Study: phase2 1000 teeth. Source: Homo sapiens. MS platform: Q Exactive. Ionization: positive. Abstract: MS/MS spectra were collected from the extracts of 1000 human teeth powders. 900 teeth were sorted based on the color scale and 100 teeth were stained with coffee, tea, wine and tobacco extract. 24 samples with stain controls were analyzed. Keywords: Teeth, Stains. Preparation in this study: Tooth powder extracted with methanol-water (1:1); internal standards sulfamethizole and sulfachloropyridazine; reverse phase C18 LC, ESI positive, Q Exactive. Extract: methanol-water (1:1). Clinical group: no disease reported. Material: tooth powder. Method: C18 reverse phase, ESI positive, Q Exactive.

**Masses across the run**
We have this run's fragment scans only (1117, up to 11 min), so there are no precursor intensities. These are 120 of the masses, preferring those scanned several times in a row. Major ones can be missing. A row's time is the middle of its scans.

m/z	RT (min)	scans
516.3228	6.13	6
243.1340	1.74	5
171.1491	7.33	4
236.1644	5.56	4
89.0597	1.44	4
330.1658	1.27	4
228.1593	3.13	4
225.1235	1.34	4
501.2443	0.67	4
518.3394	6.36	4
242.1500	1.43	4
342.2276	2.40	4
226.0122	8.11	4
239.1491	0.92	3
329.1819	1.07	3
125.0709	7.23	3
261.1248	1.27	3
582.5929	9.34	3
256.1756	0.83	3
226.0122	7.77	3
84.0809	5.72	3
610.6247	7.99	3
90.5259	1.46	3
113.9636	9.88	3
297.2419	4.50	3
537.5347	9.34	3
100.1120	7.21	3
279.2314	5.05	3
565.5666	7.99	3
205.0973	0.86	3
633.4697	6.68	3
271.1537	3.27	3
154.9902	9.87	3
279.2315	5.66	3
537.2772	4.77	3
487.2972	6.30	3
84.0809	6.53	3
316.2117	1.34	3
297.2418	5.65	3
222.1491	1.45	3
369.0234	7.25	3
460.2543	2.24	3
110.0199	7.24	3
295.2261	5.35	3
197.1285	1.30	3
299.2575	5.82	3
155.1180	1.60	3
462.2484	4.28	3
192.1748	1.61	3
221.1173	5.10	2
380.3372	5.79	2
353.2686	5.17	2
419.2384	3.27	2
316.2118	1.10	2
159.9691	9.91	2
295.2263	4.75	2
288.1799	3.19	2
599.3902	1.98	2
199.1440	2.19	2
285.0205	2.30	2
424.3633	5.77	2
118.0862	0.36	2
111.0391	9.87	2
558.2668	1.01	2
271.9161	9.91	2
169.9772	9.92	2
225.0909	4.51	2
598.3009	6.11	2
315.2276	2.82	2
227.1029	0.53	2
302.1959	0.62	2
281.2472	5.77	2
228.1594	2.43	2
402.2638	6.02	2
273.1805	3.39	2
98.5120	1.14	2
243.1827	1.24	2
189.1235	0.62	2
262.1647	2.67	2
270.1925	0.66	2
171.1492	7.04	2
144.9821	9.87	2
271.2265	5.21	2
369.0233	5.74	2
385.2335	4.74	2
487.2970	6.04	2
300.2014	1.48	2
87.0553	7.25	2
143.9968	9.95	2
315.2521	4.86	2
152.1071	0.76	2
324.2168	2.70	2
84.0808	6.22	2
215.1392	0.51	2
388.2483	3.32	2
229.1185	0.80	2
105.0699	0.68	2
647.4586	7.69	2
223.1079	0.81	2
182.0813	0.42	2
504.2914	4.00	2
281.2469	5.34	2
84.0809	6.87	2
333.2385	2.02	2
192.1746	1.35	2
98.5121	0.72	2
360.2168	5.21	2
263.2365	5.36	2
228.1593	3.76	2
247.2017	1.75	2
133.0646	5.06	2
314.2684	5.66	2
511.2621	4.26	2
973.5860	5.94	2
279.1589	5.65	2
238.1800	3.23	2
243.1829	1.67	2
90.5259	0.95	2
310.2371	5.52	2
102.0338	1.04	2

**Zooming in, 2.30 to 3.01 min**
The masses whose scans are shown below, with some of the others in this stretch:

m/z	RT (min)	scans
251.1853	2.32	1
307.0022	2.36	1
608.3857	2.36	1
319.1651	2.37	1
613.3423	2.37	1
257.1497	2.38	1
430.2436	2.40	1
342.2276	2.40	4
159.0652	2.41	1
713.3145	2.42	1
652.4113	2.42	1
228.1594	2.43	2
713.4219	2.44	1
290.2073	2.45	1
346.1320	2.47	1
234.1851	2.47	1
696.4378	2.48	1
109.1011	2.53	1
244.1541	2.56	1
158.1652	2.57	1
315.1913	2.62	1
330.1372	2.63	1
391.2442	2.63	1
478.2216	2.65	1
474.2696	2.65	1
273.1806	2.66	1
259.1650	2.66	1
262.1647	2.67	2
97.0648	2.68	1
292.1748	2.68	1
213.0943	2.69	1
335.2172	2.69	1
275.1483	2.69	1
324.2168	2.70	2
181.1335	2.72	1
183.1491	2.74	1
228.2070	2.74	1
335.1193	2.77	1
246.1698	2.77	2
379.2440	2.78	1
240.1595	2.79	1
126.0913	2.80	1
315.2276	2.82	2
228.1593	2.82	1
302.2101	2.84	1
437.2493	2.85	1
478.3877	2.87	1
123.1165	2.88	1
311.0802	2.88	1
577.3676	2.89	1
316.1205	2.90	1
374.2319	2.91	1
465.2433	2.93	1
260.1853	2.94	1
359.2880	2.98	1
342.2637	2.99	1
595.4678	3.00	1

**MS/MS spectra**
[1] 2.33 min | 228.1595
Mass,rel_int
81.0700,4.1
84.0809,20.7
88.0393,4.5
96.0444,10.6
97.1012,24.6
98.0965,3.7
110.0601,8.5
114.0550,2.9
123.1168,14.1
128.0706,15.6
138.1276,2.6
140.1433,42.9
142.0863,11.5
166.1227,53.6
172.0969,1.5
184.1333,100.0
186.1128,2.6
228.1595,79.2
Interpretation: Ion formula C12H22NO3+; adduct and structure open. Confidence 0.99.
Fragment ions: 81.0700 C6H9+ | 84.0809 C5H10N+ | 88.0393 C3H6NO2+ | 96.0444 C5H6NO+ | 97.1012 C7H13+ | 110.0601 C6H8NO+ | 123.1168 C9H15+ | 128.0706 C6H10NO2+ | 140.1433 C9H18N+ loss of C3H4O3 | 142.0863 C7H12NO2+ loss of C5H10O | 166.1227 C10H16NO+ loss of C2H6O2 | 184.1333 C10H18NO2+ loss of C2H4O | 228.1595 C12H22NO3+ (precursor)

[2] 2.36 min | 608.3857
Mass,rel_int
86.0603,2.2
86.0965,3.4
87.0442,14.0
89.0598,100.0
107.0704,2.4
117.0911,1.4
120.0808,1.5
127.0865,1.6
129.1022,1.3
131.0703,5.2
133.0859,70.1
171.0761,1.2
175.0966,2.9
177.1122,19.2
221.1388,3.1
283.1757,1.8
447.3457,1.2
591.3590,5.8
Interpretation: Tentative: HO-PEG13-OH (C26H54O14, [M+NH4]+), O(CCO)CCOCCOCCOCCOCCOCCOCCOCCOCCOCCOCCOCCO, or a close isomer.
Fragment ions: 87.0442 C4H7O2+ | 89.0598 C4H9O2+ | 117.0911 C6H13O2+ | 133.0859 C6H13O3+ | 177.1122 C8H17O4+ | 221.1388 C10H21O5+

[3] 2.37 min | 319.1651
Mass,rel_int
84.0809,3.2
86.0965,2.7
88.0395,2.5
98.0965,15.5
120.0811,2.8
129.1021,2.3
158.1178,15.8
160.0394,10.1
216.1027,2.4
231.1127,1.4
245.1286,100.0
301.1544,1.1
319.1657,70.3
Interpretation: C17H23N2O4+; most likely C17H22N2O4 as [M+H]+. No structure assigned. Confidence 0.71.
Fragment ions: 98.0965 C6H12N+ | 158.1178 C8H16NO2+ | 160.0394 C9H6NO2+ | 245.1286 C14H17N2O2+ loss of C3H6O2 | 319.1657 C17H23N2O4+ (precursor)

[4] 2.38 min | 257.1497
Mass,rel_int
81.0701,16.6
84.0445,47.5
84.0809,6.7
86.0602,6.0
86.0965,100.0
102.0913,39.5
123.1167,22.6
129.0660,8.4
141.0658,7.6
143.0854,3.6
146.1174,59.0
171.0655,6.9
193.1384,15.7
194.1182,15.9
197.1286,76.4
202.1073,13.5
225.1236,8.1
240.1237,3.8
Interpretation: C12H21N2O4+; most likely C12H20N2O4 as [M+H]+. No structure assigned. Confidence 0.71.
Fragment ions: 81.0701 C6H9+ | 84.0445 C4H6NO+ | 84.0809 C5H10N+ | 86.0602 C4H8NO+ | 86.0965 C5H12N+ | 102.0913 C5H12NO+ | 123.1167 C9H15+ | 129.0660 C5H9N2O2+ | 141.0658 C6H9N2O2+ | 146.1174 C7H16NO2+ | 171.0655 C8H11O4+ loss of C4H10N2 | 194.1182 C11H16NO2+ loss of CH5NO2 | 197.1286 C10H17N2O2+ loss of C2H4O2 | 202.1073 C9H16NO4+ loss of C3H5N | 225.1236 C11H17N2O3+ loss of CH4O
Possible structures for C12H20N2O4 [M+H]+ (probability): Pyroglutamylleucine methyl ester, COC(=O)C(CC(C)C)NC(=O)C1CCC(=O)N1, p=0.18 | none of these, p=0.82

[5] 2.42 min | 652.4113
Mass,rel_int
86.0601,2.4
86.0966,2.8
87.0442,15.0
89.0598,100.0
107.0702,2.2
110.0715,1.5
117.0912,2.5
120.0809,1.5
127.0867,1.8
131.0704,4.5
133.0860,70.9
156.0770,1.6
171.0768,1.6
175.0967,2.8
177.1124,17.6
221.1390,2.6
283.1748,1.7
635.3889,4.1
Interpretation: Level 3: C28H58O15 | [M+NH4]+ | HO-PEG14-OH or isomer | OCCOCCOCCOCCOCCOCCOCCOCCOCCOCCOCCOCCOCCOCCO.
Fragment ions: 87.0442 C4H7O2+ | 89.0598 C4H9O2+ | 117.0912 C6H13O2+ | 131.0704 C6H11O3+ | 133.0860 C6H13O3+ | 175.0967 C8H15O4+ | 177.1124 C8H17O4+ | 221.1390 C10H21O5+

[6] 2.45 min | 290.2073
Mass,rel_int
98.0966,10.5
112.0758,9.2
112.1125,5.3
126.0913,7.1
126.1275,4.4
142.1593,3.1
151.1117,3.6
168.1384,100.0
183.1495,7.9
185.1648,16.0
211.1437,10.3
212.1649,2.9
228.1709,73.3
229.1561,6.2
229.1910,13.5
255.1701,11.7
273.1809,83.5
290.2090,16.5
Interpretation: Ion formula C13H28N3O4+; adduct and structure open. Confidence 0.97.
Fragment ions: 98.0966 C6H12N+ | 112.0758 C6H10NO+ | 112.1125 C7H14N+ | 126.0913 C7H12NO+ | 126.1275 C8H16N+ | 168.1384 C10H18NO+ | 183.1495 C10H19N2O+ | 185.1648 C10H21N2O+ | 211.1437 C11H19N2O2+ | 228.1709 C11H22N3O2+ loss of C2H6O2 | 229.1910 C12H25N2O2+ loss of CH3NO2 | 255.1701 C13H23N2O3+ loss of H2O + NH3 | 273.1809 C13H25N2O4+ loss of NH3 | 290.2090 C13H28N3O4+ (precursor)

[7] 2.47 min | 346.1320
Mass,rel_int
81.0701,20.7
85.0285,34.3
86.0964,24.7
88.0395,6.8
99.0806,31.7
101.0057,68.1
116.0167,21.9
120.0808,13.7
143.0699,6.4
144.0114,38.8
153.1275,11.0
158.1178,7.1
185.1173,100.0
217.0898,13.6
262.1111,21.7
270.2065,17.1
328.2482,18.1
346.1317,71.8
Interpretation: Candidate ion formulas, none certain: C15H24NO6S+ 0.63. If right, neutral C15H23NO6S, [M+H]+. Under C15H24NO6S+: peaks explained: 262.1111 C11H20NO4S+, 217.0898 C10H17O3S+, 185.1173 C10H17O3+, 158.1178 C8H16NO2+, 153.1275 C10H17O+, 144.0114 C5H6NO2S+, 143.0699 C7H11O3+, 120.0808 C8H10N+, 116.0167 C4H6NOS+, 101.0057 C4H5OS+, 99.0806 C6H11O+, 88.0395 C3H6NO2+, 86.0964 C5H12N+, 85.0285 C4H5O2+, 81.0701 C6H9+. Neutral losses: C5H7NO3 to 217.0898.

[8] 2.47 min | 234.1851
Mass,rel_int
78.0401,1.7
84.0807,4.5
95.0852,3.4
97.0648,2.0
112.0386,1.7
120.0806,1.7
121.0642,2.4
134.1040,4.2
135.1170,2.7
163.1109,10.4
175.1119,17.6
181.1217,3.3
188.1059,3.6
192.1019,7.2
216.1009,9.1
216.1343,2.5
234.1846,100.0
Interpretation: [M+H]+ of C15H23NO; best candidate, uncertain: 5-methoxy-1-methyl-2-(propylamino)tetralin, CCCNC1CCc2c(OC)cccc2C1C. Confidence 0.59.
Fragment ions: 84.0807 C5H10N+ | 95.0852 C7H11+ | 97.0648 C6H9O+ | 120.0806 C8H10N+ | 121.0642 C8H9O+ | 135.1170 C10H15+ loss of C5H9NO | 163.1109 C11H15O+ loss of C4H9N | 175.1119 C12H15O+ loss of C3H9N | 234.1846 C15H24NO+ (precursor)
Possible structures for C15H23NO [M+H]+ (probability): 5-methoxy-1-methyl-2-(propylamino)tetralin, CCCNC1CCc2c(OC)cccc2C1C, p=0.59 | none of these, p=0.41

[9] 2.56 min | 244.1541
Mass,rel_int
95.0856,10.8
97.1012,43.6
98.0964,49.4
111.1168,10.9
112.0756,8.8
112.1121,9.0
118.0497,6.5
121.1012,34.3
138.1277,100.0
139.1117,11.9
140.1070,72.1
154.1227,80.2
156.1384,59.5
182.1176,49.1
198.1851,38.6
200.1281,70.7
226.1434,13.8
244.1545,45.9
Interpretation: Ion formula C12H22NO4+; adduct and structure open. Confidence 1.00.
Fragment ions: 95.0856 C7H11+ | 97.1012 C7H13+ | 98.0964 C6H12N+ | 111.1168 C8H15+ | 112.0756 C6H10NO+ | 112.1121 C7H14N+ | 118.0497 C4H8NO3+ | 121.1012 C9H13+ | 138.1277 C9H16N+ | 139.1117 C9H15O+ | 140.1070 C8H14NO+ | 154.1227 C9H16NO+ loss of C3H6O3 | 156.1384 C9H18NO+ loss of C3H4O3 | 182.1176 C10H16NO2+ loss of C2H6O2 | 200.1281 C10H18NO3+ loss of C2H4O | 226.1434 C12H20NO3+ loss of H2O | 244.1545 C12H22NO4+ (precursor)

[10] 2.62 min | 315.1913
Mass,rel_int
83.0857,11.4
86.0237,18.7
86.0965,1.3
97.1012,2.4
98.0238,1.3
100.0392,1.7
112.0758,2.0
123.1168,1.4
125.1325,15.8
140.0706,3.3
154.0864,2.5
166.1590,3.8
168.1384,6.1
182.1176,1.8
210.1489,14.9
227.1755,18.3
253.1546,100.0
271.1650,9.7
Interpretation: C15H27N2O5+; most likely C15H26N2O5 as [M+H]+. No structure assigned. Confidence 0.98.
Fragment ions: 83.0857 C6H11+ | 86.0237 C3H4NO2+ | 125.1325 C9H17+ | 168.1384 C10H18NO+ | 210.1489 C12H20NO2+ | 227.1755 C12H23N2O2+ loss of C3H4O3 | 253.1546 C13H21N2O3+ loss of C2H6O2 | 271.1650 C13H23N2O4+ loss of C2H4O

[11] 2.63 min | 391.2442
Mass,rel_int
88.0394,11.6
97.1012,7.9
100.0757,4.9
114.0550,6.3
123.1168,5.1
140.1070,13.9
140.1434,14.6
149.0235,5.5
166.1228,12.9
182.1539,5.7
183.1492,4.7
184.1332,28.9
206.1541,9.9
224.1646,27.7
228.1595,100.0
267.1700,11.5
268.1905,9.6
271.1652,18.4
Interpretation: Candidate ion formulas, none certain: C18H35N2O7+ 0.50. By mass alone: 166.1228 C10H16NO+, 140.1434 C9H18N+, 140.1070 C8H14NO+, 123.1168 C9H15+, 114.0550 C5H8NO2+, 97.1012 C7H13+, 88.0394 C3H6NO2+.

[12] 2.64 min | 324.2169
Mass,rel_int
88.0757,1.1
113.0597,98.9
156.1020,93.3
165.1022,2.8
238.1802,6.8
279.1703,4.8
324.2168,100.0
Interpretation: C18H30NO4+; most likely C18H29NO4 as [M+H]+. No structure assigned. Confidence 0.81.
Fragment ions: 113.0597 C6H9O2+ | 156.1020 C8H14NO2+ | 238.1802 C14H24NO2+ loss of C4H6O2 | 324.2168 C18H30NO4+ (precursor)

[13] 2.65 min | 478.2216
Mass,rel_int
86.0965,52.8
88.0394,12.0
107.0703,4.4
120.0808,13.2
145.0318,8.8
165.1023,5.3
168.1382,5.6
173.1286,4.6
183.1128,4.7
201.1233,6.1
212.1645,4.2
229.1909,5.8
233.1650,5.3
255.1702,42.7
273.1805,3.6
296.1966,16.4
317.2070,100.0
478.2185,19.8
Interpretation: Candidate ion formulas, none certain: C20H36N3O8S+ 0.42. By mass alone: 168.1382 C10H18NO+, 165.1023 C9H13N2O+, 120.0808 C8H10N+, 88.0394 C3H6NO2+, 86.0965 C5H12N+. Often a marker: 86.0965 (leucine or isoleucine immonium); isomers are possible.

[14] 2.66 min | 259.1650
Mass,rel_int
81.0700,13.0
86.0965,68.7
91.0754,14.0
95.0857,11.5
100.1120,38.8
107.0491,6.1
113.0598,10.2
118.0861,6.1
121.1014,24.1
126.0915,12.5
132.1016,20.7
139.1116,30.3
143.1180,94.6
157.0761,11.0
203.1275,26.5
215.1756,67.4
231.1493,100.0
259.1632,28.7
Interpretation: C12H23N2O4+; most likely C12H22N2O4 as [M+H]+. No structure assigned. A better scan would help confirm this. Confidence 0.74.
Fragment ions: 81.0700 C6H9+ | 86.0965 C5H12N+ | 91.0754 C4H11O2+ | 95.0857 C7H11+ | 100.1120 C6H14N+ | 107.0491 C7H7O+ | 113.0598 C6H9O2+ | 118.0861 C5H12NO2+ | 121.1014 C9H13+ | 126.0915 C7H12NO+ | 132.1016 C6H14NO2+ | 139.1116 C9H15O+ | 143.1180 C7H15N2O+ | 157.0761 C10H9N2+ | 203.1275 C10H19O4+ loss of C2H4N2 | 215.1756 C11H23N2O2+ loss of CO2 | 259.1632 C12H23N2O4+ (precursor)

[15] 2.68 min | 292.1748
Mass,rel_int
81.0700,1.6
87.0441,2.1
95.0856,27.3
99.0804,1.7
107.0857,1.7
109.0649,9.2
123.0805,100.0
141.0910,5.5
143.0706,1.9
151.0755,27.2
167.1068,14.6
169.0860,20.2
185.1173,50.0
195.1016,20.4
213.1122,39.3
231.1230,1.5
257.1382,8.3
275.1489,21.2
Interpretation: C13H26NO6+; most likely C13H22O6 as [M+NH4]+. No structure assigned. Confidence 0.98.
Fragment ions: 95.0856 C7H11+ | 109.0649 C7H9O+ | 123.0805 C8H11O+ | 141.0910 C8H13O2+ | 151.0755 C9H11O2+ | 167.1068 C10H15O2+ | 185.1173 C10H17O3+ | 195.1016 C11H15O3+ | 213.1122 C11H17O4+ | 257.1382 C13H21O5+ loss of H2O + NH3 | 275.1489 C13H23O6+ loss of NH3

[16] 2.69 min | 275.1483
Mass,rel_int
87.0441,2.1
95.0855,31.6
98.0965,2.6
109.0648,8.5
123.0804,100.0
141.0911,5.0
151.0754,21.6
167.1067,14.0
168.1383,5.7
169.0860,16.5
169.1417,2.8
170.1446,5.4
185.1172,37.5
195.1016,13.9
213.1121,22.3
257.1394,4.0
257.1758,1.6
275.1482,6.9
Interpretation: Appears at about the same time as scan 15, and together they fit one molecule, C13H22O6, as [M+NH4]+ there and [M+H]+ here. So this ion is probably C13H23O6+.
Fragment ions: 95.0855 C7H11+ | 109.0648 C7H9O+ | 123.0804 C8H11O+ | 141.0911 C8H13O2+ | 151.0754 C9H11O2+ | 167.1067 C10H15O2+ | 169.0860 C9H13O3+ | 185.1172 C10H17O3+ loss of C3H6O3 | 195.1016 C11H15O3+ | 213.1121 C11H17O4+ loss of C2H6O2 | 257.1394 C13H21O5+ loss of H2O | 275.1482 C13H23O6+ (precursor)

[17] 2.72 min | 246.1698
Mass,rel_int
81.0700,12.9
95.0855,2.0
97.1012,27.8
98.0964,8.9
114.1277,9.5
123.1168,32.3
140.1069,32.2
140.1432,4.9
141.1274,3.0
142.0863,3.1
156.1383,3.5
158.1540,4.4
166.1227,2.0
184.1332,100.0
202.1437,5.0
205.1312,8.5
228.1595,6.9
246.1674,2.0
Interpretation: Ion formula C12H24NO4+; adduct and structure open. Confidence 1.00.
Fragment ions: 81.0700 C6H9+ | 97.1012 C7H13+ | 98.0964 C6H12N+ | 114.1277 C7H16N+ | 123.1168 C9H15+ | 140.1069 C8H14NO+ | 140.1432 C9H18N+ | 158.1540 C9H20NO+ loss of C3H4O3 | 184.1332 C10H18NO2+ loss of C2H6O2 | 202.1437 C10H20NO3+ loss of C2H4O | 228.1595 C12H22NO3+ loss of H2O | 246.1674 C12H24NO4+ (precursor)

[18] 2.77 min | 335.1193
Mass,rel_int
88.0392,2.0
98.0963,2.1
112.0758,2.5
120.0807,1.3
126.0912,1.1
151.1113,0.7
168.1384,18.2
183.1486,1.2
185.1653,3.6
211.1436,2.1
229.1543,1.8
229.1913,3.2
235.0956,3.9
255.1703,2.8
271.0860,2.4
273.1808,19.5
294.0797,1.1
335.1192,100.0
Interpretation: By mass alone: 126.0912 C7H12NO+, 120.0807 C8H10N+, 112.0758 C6H10NO+, 98.0963 C6H12N+, 88.0392 C3H6NO2+.

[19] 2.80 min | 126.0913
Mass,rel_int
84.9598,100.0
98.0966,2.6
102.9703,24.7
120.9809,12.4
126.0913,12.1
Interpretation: Ion formula probably C7H12NO+. This ion alone may not settle the call. Some main peaks are unassigned, so the spectrum may be mixed.

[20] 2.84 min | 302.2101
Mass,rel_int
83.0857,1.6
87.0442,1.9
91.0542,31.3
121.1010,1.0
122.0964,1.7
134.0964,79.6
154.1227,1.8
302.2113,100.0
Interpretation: Ion formula probably C19H28NO2+. This ion alone may not settle the call. Confidence 0.53.
Fragment ions: 91.0542 C7H7+ | 134.0964 C9H12N+ | 302.2113 C19H28NO2+ (precursor)

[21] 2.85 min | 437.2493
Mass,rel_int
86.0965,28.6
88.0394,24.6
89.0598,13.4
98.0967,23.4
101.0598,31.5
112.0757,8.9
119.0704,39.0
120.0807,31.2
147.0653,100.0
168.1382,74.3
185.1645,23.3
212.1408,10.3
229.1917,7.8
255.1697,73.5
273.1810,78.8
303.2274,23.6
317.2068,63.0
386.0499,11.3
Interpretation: C19H37N2O9+; most likely C19H36N2O9 as [M+H]+. No structure assigned. Confidence 0.90.
Fragment ions: 86.0965 C5H12N+ | 88.0394 C3H6NO2+ | 89.0598 C4H9O2+ | 98.0967 C6H12N+ | 101.0598 C5H9O2+ | 112.0757 C6H10NO+ | 119.0704 C5H11O3+ | 120.0807 C8H10N+ | 147.0653 C6H11O4+ | 168.1382 C10H18NO+ | 185.1645 C10H21N2O+ | 229.1917 C12H25N2O2+ | 255.1697 C13H23N2O3+ | 273.1810 C13H25N2O4+ | 303.2274 C15H31N2O4+ | 317.2068 C15H29N2O5+

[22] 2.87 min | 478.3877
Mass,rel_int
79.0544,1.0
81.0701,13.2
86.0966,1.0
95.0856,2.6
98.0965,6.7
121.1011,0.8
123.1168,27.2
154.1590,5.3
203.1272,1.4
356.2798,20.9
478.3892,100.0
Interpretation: Ion formula probably C29H52NO4+. Confidence 0.75.
Fragment ions: 81.0701 C6H9+ | 95.0856 C7H11+ | 98.0965 C6H12N+ | 123.1168 C9H15+ | 154.1590 C10H20N+ | 203.1272 C10H19O4+ | 356.2798 C20H38NO4+ | 478.3892 C29H52NO4+ (precursor)

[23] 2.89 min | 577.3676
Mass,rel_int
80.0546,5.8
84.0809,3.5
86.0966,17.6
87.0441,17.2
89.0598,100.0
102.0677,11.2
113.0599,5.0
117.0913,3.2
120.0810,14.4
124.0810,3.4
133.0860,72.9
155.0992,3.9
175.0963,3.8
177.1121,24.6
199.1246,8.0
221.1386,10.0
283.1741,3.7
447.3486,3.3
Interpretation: By mass alone: 133.0860 C6H13O3+, 120.0810 C8H10N+, 113.0599 C6H9O2+, 89.0598 C4H9O2+, 87.0441 C4H7O2+, 86.0966 C5H12N+. Often a marker: 133.0860 (polyethylene glycol unit), 89.0598 (polyethylene glycol unit), 86.0966 (leucine or isoleucine immonium); isomers are possible.

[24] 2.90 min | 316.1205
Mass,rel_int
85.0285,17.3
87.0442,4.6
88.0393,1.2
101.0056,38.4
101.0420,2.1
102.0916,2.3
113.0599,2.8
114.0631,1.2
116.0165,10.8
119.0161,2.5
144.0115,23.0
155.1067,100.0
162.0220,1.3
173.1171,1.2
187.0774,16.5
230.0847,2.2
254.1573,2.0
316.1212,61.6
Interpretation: Ion formula probably C14H22NO5S+. A better scan would help confirm this. Confidence 0.61.
Fragment ions: 85.0285 C4H5O2+ | 87.0442 C4H7O2+ | 101.0056 C4H5OS+ | 116.0165 C4H6NOS+ | 144.0115 C5H6NO2S+ | 155.1067 C9H15O2+ | 316.1212 C14H22NO5S+ (precursor)

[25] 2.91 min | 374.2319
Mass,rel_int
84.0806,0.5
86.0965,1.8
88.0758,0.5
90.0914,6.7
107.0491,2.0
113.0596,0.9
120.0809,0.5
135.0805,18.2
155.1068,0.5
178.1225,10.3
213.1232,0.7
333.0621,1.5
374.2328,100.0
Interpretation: Ion formula probably C22H32NO4+. Confidence 0.51.
Fragment ions: 86.0965 C5H12N+ | 90.0914 C4H12NO+ | 107.0491 C7H7O+ | 113.0596 C6H9O2+ | 135.0805 C9H11O+ | 178.1225 C11H16NO+ | 374.2328 C22H32NO4+ (precursor)

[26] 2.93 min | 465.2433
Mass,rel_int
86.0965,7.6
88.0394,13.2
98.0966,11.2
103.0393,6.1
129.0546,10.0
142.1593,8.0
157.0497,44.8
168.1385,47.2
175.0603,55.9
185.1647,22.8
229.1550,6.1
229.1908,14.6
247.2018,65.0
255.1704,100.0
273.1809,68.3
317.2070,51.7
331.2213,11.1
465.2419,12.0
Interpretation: Candidate ion formulas, none certain: C20H37N2O10+ 0.74. Under C20H37N2O10+: assigned product ions: 317.2070 C15H29N2O5+, 273.1809 C13H25N2O4+, 255.1704 C13H23N2O3+, 247.2018 C12H27N2O3+, 229.1908 C12H25N2O2+, 229.1550 C11H21N2O3+, 185.1647 C10H21N2O+, 175.0603 C7H11O5+, 168.1385 C10H18NO+, 157.0497 C7H9O4+, 142.1593 C9H20N+, 129.0546 C6H9O3+, 103.0393 C4H7O3+, 98.0966 C6H12N+, 88.0394 C3H6NO2+, 86.0965 C5H12N+.

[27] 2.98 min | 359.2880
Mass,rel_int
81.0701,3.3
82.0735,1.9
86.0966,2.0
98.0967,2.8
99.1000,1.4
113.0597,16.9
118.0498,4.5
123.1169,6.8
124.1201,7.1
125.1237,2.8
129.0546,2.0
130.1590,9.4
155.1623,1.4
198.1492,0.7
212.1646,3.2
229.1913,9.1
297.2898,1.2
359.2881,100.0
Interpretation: By mass alone: 130.1590 C8H20N+, 129.0546 C6H9O3+, 123.1169 C9H15+, 118.0498 C4H8NO3+, 113.0597 C6H9O2+, 98.0967 C6H12N+, 86.0966 C5H12N+, 81.0701 C6H9+.

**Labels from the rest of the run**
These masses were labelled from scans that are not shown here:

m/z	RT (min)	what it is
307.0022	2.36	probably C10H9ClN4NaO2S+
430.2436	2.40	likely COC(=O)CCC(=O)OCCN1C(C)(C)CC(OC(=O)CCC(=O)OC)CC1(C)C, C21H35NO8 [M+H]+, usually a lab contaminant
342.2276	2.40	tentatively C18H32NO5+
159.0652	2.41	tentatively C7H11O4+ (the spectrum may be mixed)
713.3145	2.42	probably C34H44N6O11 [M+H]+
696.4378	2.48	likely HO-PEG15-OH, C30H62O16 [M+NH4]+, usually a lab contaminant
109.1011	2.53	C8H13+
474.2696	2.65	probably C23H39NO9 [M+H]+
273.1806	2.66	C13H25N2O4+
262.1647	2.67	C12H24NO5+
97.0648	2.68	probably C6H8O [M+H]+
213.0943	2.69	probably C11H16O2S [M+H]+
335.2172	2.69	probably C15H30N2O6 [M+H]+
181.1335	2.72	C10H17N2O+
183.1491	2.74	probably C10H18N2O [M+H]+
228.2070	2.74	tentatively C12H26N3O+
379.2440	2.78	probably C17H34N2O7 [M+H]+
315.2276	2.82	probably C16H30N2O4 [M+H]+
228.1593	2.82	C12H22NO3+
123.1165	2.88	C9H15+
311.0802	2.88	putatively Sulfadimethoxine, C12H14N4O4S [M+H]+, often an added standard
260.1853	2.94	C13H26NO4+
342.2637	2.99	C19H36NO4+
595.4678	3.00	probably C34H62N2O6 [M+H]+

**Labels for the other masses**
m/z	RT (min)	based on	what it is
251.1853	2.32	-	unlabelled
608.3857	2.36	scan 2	tentatively HO-PEG13-OH or an isomer, C26H54O14 [M+NH4]+, usually a lab contaminant
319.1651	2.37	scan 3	probably C17H22N2O4 [M+H]+
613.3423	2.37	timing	probably [M+Na]+ of the molecule that gives 608.3857 (tentatively HO-PEG13-OH or an isomer), usually a lab contaminant
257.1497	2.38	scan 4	probably C12H20N2O4 [M+H]+
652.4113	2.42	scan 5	tentatively HO-PEG14-OH or an isomer, C28H58O15 [M+NH4]+, usually a lab contaminant
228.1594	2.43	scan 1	C12H22NO3+
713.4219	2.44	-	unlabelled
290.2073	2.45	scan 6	C13H28N3O4+
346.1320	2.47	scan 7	unlabelled
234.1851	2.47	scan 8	tentatively 5-methoxy-1-methyl-2-(propylamino)tetralin, C15H23NO [M+H]+
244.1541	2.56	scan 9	C12H22NO4+
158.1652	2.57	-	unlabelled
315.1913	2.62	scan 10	probably C15H26N2O5 [M+H]+
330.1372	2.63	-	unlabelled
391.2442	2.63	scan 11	unlabelled
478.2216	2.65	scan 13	unlabelled
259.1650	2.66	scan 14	probably C12H22N2O4 [M+H]+
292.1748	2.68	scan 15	probably C13H22O6 [M+NH4]+
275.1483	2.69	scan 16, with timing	probably [M+H]+ of the molecule that gives 292.1748 (C13H22O6)
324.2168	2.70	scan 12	probably C18H29NO4 [M+H]+
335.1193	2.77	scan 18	unlabelled
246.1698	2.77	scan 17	C12H24NO4+
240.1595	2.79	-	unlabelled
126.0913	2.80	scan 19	tentatively C7H12NO+ (the spectrum may be mixed)
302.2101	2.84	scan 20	tentatively C19H28NO2+
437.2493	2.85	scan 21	probably C19H36N2O9 [M+H]+
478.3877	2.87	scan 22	tentatively C29H52NO4+
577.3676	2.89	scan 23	unlabelled
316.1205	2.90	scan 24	tentatively C14H22NO5S+
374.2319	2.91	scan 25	tentatively C22H32NO4+
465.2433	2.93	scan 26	unlabelled
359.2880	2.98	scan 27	unlabelled

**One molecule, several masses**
- At 2.36 min, 2 masses probably come from one molecule, tentatively HO-PEG13-OH or an isomer (C26H54O14), usually a lab contaminant: 608.3857 [M+NH4]+ and 613.3423 [M+Na]+.
- At 2.68 min, 2 masses probably come from one molecule, C13H22O6: 292.1748 [M+NH4]+ and 275.1483 [M+H]+.